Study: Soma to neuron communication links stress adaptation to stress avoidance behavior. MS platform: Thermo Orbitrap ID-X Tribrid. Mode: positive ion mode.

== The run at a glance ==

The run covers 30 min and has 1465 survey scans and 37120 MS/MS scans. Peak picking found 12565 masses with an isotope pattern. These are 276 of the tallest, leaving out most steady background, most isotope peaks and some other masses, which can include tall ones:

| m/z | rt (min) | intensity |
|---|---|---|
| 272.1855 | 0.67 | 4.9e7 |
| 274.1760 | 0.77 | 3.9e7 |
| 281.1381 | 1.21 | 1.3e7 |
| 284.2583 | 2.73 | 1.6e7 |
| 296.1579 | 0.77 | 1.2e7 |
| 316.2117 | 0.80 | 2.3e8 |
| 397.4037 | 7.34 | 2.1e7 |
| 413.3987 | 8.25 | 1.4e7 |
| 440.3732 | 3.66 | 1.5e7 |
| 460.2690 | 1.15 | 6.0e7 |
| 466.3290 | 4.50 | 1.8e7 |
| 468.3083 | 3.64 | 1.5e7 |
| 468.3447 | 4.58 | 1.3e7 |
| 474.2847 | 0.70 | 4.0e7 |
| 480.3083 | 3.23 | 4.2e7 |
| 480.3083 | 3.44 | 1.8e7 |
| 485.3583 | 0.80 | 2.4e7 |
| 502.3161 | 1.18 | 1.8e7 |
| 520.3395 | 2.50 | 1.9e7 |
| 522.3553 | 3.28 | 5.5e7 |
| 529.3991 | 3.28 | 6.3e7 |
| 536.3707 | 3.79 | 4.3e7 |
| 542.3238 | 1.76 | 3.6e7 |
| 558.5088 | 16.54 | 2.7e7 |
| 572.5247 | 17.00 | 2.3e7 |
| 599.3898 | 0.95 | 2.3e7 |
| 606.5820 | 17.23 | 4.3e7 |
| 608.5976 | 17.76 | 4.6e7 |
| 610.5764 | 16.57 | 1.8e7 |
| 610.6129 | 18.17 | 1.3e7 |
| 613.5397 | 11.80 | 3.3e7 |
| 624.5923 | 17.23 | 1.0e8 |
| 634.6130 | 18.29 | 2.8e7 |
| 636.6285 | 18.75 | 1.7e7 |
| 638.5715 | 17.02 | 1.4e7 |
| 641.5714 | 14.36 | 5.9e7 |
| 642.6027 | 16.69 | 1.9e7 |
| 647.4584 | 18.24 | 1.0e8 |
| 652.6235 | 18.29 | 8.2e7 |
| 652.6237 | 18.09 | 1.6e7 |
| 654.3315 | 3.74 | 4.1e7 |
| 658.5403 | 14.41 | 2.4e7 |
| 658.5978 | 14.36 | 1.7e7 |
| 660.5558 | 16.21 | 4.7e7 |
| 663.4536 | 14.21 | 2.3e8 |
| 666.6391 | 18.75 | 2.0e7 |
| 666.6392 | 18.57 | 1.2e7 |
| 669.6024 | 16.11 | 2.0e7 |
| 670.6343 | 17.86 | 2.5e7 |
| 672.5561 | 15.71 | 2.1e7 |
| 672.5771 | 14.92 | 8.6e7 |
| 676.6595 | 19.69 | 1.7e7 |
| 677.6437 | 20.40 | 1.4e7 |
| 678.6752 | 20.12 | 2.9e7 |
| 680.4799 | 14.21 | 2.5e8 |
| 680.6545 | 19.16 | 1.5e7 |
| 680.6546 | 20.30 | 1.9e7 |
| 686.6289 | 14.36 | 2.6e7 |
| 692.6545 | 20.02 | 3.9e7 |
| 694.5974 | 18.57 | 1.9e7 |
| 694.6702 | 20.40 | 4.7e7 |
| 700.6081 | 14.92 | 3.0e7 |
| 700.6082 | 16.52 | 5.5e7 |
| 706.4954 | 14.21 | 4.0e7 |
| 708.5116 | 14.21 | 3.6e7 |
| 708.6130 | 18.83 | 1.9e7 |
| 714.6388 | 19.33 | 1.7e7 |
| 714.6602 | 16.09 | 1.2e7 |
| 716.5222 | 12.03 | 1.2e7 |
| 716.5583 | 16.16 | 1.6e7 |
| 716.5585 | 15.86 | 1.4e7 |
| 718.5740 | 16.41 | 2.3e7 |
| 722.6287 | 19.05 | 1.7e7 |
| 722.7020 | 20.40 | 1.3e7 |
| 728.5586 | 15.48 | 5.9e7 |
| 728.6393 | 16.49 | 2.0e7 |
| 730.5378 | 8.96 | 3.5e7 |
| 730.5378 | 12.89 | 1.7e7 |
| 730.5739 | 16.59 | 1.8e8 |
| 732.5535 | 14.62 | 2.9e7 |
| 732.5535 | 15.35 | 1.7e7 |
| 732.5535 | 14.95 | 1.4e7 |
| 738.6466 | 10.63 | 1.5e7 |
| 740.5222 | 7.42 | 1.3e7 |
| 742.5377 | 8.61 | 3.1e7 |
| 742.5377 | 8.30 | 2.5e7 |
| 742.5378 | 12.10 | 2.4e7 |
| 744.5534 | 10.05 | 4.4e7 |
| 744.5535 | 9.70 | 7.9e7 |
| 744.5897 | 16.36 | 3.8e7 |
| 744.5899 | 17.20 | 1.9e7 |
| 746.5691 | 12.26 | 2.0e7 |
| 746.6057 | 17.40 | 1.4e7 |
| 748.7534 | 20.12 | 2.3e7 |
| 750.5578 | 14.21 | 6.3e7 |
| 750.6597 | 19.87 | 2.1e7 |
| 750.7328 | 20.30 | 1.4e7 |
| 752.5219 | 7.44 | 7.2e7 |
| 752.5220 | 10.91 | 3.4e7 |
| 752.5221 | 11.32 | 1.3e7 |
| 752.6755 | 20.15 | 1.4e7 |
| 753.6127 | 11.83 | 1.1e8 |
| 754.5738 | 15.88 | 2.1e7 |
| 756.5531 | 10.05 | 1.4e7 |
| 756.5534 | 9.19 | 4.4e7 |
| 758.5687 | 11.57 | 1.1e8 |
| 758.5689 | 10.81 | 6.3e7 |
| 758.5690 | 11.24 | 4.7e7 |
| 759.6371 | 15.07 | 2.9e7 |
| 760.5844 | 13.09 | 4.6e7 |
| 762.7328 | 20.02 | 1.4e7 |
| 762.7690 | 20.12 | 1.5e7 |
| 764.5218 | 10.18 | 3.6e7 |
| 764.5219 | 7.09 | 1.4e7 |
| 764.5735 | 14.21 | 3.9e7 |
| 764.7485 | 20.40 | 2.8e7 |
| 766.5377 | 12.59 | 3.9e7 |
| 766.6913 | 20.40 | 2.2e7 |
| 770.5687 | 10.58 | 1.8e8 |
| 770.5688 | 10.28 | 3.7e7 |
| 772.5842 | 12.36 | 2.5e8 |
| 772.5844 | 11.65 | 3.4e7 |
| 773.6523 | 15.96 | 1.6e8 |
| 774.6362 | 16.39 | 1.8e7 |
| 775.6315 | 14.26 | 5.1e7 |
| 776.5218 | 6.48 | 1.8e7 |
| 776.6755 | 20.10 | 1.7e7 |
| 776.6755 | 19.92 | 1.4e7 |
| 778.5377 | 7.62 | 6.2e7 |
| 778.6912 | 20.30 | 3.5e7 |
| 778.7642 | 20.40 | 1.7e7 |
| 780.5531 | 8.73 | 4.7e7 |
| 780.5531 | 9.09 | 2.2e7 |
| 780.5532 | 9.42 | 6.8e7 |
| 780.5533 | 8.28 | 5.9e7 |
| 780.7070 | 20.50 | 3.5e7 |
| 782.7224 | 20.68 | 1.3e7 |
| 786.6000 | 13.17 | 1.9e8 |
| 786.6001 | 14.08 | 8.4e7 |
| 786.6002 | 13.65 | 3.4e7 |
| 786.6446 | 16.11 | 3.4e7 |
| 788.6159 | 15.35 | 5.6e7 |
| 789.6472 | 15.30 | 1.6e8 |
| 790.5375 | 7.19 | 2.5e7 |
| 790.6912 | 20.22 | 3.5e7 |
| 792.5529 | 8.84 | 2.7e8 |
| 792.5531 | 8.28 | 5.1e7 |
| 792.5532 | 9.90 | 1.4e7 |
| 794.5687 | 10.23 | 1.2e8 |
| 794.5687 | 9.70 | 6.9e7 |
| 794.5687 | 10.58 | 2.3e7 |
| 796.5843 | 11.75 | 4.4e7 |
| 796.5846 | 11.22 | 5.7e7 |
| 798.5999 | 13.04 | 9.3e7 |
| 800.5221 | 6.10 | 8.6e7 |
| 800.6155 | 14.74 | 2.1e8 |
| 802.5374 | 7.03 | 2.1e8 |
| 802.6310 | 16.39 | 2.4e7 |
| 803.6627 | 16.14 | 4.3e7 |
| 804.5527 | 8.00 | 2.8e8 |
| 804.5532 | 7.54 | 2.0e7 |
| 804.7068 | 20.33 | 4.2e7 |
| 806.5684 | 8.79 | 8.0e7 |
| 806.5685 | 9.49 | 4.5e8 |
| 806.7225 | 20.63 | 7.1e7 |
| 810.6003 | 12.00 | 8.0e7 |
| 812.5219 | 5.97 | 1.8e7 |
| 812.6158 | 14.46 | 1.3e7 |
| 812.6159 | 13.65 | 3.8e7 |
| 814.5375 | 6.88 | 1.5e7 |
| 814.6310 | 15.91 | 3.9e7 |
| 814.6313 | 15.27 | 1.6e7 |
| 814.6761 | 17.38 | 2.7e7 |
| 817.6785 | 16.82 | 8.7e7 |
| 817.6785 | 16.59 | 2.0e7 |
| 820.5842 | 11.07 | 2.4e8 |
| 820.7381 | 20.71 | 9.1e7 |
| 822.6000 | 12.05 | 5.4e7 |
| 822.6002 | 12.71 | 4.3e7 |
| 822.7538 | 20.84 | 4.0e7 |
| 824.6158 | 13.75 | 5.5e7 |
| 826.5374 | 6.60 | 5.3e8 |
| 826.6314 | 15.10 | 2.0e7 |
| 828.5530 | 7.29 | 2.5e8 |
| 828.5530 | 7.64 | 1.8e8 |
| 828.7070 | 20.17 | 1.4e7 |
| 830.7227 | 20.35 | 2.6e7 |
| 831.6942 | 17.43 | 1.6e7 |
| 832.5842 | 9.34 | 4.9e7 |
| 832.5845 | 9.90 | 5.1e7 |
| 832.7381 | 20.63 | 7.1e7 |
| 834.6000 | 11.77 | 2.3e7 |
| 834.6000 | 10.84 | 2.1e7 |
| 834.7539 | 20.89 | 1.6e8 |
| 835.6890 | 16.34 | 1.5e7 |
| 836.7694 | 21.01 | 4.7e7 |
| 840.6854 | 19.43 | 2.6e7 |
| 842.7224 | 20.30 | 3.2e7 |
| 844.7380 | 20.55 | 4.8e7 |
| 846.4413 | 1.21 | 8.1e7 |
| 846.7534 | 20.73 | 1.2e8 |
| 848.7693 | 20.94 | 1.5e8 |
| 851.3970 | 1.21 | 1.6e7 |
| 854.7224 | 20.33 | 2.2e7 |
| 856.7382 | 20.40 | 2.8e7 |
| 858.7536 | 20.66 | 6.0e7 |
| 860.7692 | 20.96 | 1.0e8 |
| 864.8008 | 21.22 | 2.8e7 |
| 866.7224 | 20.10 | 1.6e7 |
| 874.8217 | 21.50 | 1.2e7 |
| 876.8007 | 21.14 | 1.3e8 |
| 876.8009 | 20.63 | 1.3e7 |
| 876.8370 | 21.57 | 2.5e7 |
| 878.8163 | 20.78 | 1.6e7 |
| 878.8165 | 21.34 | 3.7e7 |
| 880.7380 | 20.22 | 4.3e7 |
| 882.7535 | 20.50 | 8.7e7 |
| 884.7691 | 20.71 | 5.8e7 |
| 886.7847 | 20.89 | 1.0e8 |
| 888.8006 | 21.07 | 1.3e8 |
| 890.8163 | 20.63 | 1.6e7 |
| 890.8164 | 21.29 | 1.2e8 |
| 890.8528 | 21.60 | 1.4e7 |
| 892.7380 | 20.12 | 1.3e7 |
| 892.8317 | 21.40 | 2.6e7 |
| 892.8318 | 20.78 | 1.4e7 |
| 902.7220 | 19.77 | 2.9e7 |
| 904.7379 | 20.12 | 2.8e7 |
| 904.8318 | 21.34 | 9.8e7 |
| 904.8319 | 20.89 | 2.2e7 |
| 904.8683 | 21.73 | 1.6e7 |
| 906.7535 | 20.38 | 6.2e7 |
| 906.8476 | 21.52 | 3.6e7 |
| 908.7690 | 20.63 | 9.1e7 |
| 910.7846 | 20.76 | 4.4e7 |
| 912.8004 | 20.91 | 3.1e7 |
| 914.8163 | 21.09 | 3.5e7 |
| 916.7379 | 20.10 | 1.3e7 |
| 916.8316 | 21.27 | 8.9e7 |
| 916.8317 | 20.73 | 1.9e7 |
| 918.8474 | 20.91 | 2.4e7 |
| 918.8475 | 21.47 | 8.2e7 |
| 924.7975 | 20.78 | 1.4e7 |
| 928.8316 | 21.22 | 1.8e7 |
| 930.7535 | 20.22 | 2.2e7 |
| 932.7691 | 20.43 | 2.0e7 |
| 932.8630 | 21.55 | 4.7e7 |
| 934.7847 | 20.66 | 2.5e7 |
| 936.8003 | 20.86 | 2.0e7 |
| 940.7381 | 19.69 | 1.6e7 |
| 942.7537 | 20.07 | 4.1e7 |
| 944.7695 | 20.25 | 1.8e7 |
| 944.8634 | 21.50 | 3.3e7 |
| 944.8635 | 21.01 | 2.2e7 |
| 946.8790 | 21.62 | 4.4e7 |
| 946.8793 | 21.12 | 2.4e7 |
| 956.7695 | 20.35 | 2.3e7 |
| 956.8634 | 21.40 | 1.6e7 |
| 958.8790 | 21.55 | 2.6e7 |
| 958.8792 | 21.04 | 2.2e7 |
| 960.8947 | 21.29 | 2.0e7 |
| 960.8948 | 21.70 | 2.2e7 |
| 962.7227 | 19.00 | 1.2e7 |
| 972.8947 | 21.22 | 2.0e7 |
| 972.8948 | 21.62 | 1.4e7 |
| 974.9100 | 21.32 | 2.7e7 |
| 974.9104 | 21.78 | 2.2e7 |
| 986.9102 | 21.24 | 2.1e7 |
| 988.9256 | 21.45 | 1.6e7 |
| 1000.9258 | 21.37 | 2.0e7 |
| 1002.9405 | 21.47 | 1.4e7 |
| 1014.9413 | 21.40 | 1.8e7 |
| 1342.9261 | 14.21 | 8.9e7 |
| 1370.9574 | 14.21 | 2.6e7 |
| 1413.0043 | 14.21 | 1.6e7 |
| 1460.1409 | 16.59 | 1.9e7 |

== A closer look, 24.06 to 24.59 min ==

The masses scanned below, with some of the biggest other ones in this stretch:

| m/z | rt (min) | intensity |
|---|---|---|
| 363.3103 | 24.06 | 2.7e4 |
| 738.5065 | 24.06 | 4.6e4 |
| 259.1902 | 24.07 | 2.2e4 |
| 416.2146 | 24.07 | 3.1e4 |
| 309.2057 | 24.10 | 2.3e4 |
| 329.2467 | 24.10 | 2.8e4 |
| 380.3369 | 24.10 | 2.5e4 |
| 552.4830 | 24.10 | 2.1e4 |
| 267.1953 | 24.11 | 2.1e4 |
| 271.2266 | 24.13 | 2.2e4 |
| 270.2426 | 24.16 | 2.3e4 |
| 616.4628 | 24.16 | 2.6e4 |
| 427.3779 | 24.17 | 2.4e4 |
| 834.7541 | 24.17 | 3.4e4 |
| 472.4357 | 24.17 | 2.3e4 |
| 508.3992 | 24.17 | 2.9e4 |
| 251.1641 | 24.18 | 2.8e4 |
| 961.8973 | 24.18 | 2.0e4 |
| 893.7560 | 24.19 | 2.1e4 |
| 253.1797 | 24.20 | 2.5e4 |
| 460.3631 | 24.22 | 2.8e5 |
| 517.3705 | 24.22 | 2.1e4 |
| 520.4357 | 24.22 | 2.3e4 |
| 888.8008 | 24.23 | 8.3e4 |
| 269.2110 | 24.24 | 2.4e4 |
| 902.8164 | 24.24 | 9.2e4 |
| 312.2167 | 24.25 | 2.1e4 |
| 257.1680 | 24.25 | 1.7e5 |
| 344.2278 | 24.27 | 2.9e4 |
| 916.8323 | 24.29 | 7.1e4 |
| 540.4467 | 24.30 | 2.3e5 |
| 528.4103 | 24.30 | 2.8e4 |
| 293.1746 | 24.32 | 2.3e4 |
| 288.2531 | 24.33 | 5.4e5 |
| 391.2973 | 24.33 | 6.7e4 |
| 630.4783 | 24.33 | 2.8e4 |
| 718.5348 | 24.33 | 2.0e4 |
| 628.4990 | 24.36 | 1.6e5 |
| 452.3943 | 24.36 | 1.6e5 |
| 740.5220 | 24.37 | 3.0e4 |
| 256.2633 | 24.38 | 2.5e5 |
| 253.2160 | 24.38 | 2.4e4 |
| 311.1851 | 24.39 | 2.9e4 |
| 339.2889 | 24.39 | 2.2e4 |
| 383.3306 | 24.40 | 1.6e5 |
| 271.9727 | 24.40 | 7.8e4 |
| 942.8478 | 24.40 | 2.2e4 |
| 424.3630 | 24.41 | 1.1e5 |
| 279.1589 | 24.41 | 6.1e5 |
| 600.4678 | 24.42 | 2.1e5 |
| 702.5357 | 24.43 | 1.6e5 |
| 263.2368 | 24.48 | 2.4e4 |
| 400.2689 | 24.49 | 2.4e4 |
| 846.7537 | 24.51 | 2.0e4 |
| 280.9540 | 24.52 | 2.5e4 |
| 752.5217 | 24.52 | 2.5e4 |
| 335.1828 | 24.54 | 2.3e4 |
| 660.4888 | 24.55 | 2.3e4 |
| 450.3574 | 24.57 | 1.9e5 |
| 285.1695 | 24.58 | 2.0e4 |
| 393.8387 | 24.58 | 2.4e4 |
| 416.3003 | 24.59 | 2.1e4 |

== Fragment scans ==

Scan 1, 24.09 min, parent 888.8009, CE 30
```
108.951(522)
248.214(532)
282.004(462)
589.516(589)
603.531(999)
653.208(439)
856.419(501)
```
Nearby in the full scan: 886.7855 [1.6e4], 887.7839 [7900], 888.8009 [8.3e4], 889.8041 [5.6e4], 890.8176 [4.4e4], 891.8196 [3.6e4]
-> Lipid: TG 53:3 (C56H102O6, [M+NH4]+).
Peak assignments:
  m/z 589.516 C38H69O4+

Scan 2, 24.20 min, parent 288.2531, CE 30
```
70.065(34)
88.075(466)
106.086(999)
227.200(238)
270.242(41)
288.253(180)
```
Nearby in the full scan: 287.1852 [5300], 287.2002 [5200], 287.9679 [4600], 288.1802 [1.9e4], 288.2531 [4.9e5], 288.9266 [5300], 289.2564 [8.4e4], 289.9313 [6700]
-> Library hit: Lauryl diethanolamide; C16H33NO3; [M+H]+; CCCCCCCCCCCC(=O)N(CCO)CCO. The spectrum does not place double bonds or branches.
Peak assignments:
  m/z 288.253 precursor
  m/z 270.242 C16H32NO2+ (loss of H2O)
  m/z 227.200 C14H27O2+ (loss of C2H7NO)
  m/z 106.086 C4H12NO2+
  m/z 88.075 C4H10NO+
  m/z 70.065 C4H8N+

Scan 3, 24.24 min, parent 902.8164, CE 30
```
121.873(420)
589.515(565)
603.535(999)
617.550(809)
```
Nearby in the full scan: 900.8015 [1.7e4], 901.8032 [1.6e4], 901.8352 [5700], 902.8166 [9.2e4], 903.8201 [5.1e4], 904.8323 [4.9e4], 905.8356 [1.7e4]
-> Composition C57H108NO6+; not identified further.

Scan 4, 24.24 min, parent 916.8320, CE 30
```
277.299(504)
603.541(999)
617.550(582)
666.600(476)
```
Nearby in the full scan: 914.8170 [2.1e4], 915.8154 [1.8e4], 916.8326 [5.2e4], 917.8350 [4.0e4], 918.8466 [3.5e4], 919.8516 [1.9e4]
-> Composition C58H110NO6+; not identified further. Estimated probability 0.99.
Peak assignments:
  m/z 666.600 C41H80NO5+
  m/z 617.550 C40H73O4+

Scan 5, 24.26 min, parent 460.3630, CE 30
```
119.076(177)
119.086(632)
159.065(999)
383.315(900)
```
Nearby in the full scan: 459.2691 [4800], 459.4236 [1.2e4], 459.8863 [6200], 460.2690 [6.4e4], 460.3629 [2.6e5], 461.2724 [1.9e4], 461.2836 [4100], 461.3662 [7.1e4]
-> Best ion formula, uncertain: C25H50NO6+.
Peak assignments:
  m/z 383.315 C23H43O4+ (loss of C2H7NO2)
  m/z 159.065 C7H11O4+
  m/z 119.086 C9H11+

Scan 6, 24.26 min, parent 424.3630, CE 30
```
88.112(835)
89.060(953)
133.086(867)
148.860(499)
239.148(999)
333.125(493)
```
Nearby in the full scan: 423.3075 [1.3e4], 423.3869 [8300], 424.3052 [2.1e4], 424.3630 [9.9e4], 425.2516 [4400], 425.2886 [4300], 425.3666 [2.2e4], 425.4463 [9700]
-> Composition C22H50NO6+; not identified further. Estimated probability 0.98.
Peak assignments:
  m/z 239.148 C10H23O6+

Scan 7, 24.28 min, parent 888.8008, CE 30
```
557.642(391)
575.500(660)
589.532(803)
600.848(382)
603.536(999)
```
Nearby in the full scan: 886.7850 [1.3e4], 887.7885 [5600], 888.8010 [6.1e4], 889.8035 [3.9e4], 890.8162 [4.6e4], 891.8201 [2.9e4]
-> Lipid: TG 53:3 (C56H102O6, [M+NH4]+).

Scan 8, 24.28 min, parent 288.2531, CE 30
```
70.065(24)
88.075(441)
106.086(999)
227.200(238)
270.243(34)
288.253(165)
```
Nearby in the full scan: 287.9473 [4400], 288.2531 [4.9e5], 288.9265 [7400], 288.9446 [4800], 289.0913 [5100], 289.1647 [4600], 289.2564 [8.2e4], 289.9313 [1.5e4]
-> Level 2: Lauryl diethanolamide | C16H33NO3 | [M+H]+ | C(O)CN(CCO)C(=O)CCCCCCCCCCC Chain, branch and double-bond positions are not determined.
Peak assignments:
  m/z 288.253 precursor
  m/z 270.243 C16H32NO2+ (loss of H2O)
  m/z 227.200 C14H27O2+ (loss of C2H7NO)
  m/z 106.086 C4H12NO2+
  m/z 88.075 C4H10NO+
  m/z 70.065 C4H8N+

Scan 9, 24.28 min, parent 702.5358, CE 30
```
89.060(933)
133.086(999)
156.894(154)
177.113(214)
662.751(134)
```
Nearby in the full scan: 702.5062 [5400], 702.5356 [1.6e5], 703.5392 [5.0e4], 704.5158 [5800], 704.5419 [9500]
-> C35H76NO12+; most likely C35H72O12 as [M+NH4]+. No structure assigned. Estimated probability 0.81.
Peak assignments:
  m/z 177.113 C8H17O4+
  m/z 133.086 C6H13O3+
  m/z 89.060 C4H9O2+
Ranked candidates for C35H72O12 [M+NH4]+:
  CCCCCCCCCCCCCOCCOCCOCCOCCOCCOCCOCCOCCOCCOCCOCCO: 49%
  CC(C)CCCCCCCCCCOCCOCCOCCOCCOCCOCCOCCOCCOCCOCCOCCO: 3%
  none of these: 48%

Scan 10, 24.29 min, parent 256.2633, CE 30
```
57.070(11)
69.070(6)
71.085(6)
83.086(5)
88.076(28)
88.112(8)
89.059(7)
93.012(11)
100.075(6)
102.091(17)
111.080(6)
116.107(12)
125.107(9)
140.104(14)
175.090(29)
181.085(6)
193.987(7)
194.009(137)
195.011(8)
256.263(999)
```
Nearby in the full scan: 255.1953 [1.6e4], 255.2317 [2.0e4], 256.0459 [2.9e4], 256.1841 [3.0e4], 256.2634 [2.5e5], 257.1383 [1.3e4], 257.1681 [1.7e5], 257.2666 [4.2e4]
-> Best ion formula, uncertain: C16H34NO+.

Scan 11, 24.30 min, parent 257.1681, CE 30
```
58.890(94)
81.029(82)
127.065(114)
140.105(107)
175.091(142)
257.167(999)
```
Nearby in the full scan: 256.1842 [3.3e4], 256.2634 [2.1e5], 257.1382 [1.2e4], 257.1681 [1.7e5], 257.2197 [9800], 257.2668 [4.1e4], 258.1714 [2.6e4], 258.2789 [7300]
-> Best ion formula, uncertain: C13H25N2OS+. A better scan would help confirm this.

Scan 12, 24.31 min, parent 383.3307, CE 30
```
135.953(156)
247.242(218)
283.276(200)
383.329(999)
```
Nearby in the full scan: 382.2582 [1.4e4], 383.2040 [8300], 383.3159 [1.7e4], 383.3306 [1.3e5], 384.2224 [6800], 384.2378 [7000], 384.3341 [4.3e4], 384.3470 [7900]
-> Best ion formula, uncertain: C27H43O+.

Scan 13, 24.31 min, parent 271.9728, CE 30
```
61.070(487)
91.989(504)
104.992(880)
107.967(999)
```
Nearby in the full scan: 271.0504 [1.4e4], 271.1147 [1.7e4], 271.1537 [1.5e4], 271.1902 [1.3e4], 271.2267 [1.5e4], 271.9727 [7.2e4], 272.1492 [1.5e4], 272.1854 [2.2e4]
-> Likely salt cluster ion: C4H6NO7Na4+. A better scan would help confirm this. Estimated probability 0.95. The spectrum may be mixed.

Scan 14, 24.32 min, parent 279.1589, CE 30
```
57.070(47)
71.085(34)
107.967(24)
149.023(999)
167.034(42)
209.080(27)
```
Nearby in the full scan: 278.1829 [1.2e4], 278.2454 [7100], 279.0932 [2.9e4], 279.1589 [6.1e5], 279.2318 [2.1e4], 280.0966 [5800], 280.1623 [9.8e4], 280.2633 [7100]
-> Tentatively MEHP, CCCCC(CC)COC(=O)c1ccccc1C(=O)O (C16H22O4, [M+H]+). Estimated probability 0.66.
Peak assignments:
  m/z 167.034 C8H7O4+
  m/z 149.023 C8H5O3+
  m/z 57.070 C4H9+
Ranked candidates for C16H22O4 [M+H]+:
  MEHP, CCCCC(CC)COC(=O)c1ccccc1C(=O)O: 66%
  Octyl hydrogen phthalate, CCCCCCCCOC(=O)c1ccccc1C(=O)O: 4%
  none of these: 30%

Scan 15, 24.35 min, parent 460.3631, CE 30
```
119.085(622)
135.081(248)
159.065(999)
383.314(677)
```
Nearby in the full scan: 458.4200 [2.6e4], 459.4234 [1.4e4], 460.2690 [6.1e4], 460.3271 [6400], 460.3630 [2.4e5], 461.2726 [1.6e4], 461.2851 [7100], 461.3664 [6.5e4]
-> Best ion formula, uncertain: C25H50NO6+.
Peak assignments:
  m/z 383.314 C23H43O4+ (loss of C2H7NO2)
  m/z 159.065 C7H11O4+
  m/z 135.081 C9H11O+
  m/z 119.085 C9H11+

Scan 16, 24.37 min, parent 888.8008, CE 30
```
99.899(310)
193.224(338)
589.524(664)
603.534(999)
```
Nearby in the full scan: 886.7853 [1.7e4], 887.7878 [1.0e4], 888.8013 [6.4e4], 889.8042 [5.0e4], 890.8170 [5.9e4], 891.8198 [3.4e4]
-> C56H106NO6+; most likely C56H102O6 as [M+NH4]+. No structure assigned.

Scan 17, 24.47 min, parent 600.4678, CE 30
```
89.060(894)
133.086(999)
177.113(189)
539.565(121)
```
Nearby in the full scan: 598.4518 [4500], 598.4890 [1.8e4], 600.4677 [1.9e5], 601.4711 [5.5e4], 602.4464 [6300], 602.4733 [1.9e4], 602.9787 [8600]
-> [M+NH4]+ of C30H62O10; probably Polidocanol, CCCCCCCCCCCCOCCOCCOCCOCCOCCOCCOCCOCCOCCO or a near isomer. Estimated probability 0.82.
Peak assignments:
  m/z 133.086 C6H13O3+
  m/z 89.060 C4H9O2+

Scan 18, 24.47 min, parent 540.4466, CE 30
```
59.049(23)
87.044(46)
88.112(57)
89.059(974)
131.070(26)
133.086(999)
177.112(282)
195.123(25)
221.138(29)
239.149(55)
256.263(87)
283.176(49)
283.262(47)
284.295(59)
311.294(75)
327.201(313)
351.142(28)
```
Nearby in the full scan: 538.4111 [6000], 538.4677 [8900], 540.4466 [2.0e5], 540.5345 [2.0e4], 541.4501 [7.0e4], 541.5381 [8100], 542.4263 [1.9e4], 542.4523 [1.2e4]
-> Tentatively CCCCCCCCCCCCCCOCCOCCOCCOCCOCCOCCOCCO or a related isomer (C28H58O8, [M+NH4]+). Estimated probability 0.59.
Peak assignments:
  m/z 327.201 C14H31O8+
  m/z 284.295 C18H38NO+
  m/z 283.262 C18H35O2+
  m/z 256.263 C16H34NO+
  m/z 239.149 C10H23O6+
  m/z 87.044 C4H7O2+

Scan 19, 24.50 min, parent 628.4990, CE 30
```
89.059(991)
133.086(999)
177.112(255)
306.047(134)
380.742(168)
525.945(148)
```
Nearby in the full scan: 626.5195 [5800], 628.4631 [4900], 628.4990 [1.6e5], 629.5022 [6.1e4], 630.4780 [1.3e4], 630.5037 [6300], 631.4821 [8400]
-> Tentatively CCCCCCCCCCCCCCOCCOCCOCCOCCOCCOCCOCCOCCOCCO or a related isomer (C32H66O10, [M+NH4]+). Estimated probability 0.64.
Peak assignments:
  m/z 177.112 C8H17O4+
  m/z 133.086 C6H13O3+
  m/z 89.059 C4H9O2+

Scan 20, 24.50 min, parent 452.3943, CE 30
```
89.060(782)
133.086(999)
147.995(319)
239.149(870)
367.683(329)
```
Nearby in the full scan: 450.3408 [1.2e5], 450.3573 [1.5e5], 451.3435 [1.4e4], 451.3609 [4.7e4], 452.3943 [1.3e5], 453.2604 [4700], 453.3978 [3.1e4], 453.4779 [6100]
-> Tentatively CCCCCCCCCCCCCCOCCOCCOCCOCCOCCO or a related isomer (C24H50O6, [M+NH4]+). Estimated probability 0.51.
Peak assignments:
  m/z 239.149 C10H23O6+
Ranked candidates for C24H50O6 [M+NH4]+:
  CCCCCCCCCCCCCCOCCOCCOCCOCCOCCO: 37%
  none of these: 63%

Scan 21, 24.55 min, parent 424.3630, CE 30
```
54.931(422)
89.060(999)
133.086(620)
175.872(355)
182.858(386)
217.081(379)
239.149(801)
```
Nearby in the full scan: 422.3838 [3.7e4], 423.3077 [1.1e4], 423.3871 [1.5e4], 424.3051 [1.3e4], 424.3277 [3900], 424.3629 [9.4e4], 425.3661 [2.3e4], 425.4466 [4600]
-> Tentatively Laureth-5, CCCCCCCCCCCCOCCOCCOCCOCCOCCO or a related isomer (C22H46O6, [M+NH4]+). Estimated probability 0.66. Likely class: Organooxygen compounds.
Peak assignments:
  m/z 239.149 C10H23O6+

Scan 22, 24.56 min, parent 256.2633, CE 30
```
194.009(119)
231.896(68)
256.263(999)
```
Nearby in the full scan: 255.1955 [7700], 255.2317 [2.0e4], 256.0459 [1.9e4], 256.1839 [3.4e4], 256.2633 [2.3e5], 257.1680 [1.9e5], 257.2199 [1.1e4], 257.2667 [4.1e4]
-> Best ion formula, uncertain: C16H34NO+. Possibly formed in the source.

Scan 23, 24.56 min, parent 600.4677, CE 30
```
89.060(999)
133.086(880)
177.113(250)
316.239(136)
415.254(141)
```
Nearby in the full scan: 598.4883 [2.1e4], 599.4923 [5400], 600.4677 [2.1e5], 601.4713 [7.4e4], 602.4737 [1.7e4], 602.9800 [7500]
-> [M+NH4]+ of C30H62O10; probably Polidocanol, CCCCCCCCCCCCOCCOCCOCCOCCOCCOCCOCCOCCOCCO or a near isomer. Estimated probability 0.72. Likely class: Organooxygen compounds.
Peak assignments:
  m/z 316.239 C21H32O2+•
  m/z 177.113 C8H17O4+
  m/z 133.086 C6H13O3+
  m/z 89.060 C4H9O2+

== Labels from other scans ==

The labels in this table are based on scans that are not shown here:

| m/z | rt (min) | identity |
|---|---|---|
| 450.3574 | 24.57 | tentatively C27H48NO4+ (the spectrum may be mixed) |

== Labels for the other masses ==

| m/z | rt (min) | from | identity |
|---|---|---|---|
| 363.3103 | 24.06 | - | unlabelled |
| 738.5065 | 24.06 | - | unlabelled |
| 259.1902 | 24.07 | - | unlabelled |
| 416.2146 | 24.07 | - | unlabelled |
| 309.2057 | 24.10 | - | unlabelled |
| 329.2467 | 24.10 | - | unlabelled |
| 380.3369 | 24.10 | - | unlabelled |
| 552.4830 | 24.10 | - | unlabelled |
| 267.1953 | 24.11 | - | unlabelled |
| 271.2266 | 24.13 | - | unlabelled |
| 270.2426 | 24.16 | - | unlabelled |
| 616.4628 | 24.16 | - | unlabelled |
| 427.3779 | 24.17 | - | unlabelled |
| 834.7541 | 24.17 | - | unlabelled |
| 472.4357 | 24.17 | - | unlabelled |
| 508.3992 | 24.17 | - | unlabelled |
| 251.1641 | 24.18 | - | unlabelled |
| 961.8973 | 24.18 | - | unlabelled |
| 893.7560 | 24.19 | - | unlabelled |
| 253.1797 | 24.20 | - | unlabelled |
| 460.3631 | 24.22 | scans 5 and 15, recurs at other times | tentatively C25H50NO6+ (perhaps background, or a peak's tail) |
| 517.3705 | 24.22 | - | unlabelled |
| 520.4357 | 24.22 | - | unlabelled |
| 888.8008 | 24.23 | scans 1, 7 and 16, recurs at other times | TG 53:3, C56H102O6 [M+NH4]+ (perhaps background, or a peak's tail) |
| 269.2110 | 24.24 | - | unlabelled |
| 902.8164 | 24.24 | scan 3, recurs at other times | probably C57H108NO6+ (perhaps background, or a peak's tail) |
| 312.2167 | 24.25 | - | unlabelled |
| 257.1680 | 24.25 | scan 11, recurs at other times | tentatively C13H25N2OS+ (perhaps background, or a peak's tail) |
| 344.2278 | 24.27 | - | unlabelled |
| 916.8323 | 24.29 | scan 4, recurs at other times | C58H110NO6+ (perhaps background, or a peak's tail) |
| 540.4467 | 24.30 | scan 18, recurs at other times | tentatively CCCCCCCCCCCCCCOCCOCCOCCOCCOCCOCCOCCO or an isomer, C28H58O8 [M+NH4]+, usually a lab contaminant (perhaps background, or a peak's tail) |
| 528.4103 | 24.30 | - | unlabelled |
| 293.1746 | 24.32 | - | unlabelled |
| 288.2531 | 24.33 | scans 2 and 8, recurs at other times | putatively Lauryl diethanolamide or an isomer, C16H33NO3 [M+H]+, usually a lab contaminant (perhaps background, or a peak's tail) |
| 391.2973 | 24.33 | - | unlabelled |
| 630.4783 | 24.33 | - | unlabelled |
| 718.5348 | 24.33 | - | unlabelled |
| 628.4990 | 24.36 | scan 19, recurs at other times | tentatively CCCCCCCCCCCCCCOCCOCCOCCOCCOCCOCCOCCOCCOCCO or an isomer, C32H66O10 [M+NH4]+, usually a lab contaminant (perhaps background, or a peak's tail) |
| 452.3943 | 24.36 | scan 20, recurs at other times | tentatively CCCCCCCCCCCCCCOCCOCCOCCOCCOCCO or an isomer, C24H50O6 [M+NH4]+, usually a lab contaminant (perhaps background, or a peak's tail) |
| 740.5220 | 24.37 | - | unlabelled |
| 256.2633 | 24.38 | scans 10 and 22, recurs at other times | tentatively C16H34NO+ (perhaps background, or a peak's tail) |
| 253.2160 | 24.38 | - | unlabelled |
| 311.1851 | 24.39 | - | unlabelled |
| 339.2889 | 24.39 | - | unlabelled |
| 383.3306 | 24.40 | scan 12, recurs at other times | tentatively C27H43O+ (perhaps background, or a peak's tail) |
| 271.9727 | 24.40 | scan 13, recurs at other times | probably a salt cluster ion (perhaps background, or a peak's tail) |
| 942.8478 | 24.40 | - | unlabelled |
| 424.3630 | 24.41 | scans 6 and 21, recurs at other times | tentatively Laureth-5 or an isomer, C22H46O6 [M+NH4]+, usually a lab contaminant (perhaps background, or a peak's tail) |
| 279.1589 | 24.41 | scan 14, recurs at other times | tentatively MEHP, C16H22O4 [M+H]+, usually a lab contaminant (perhaps background, or a peak's tail) |
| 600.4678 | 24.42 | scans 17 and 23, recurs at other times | likely Polidocanol or an isomer, C30H62O10 [M+NH4]+, usually a lab contaminant (perhaps background, or a peak's tail) |
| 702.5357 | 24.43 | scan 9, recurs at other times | probably C35H72O12 [M+NH4]+ (perhaps background, or a peak's tail) |
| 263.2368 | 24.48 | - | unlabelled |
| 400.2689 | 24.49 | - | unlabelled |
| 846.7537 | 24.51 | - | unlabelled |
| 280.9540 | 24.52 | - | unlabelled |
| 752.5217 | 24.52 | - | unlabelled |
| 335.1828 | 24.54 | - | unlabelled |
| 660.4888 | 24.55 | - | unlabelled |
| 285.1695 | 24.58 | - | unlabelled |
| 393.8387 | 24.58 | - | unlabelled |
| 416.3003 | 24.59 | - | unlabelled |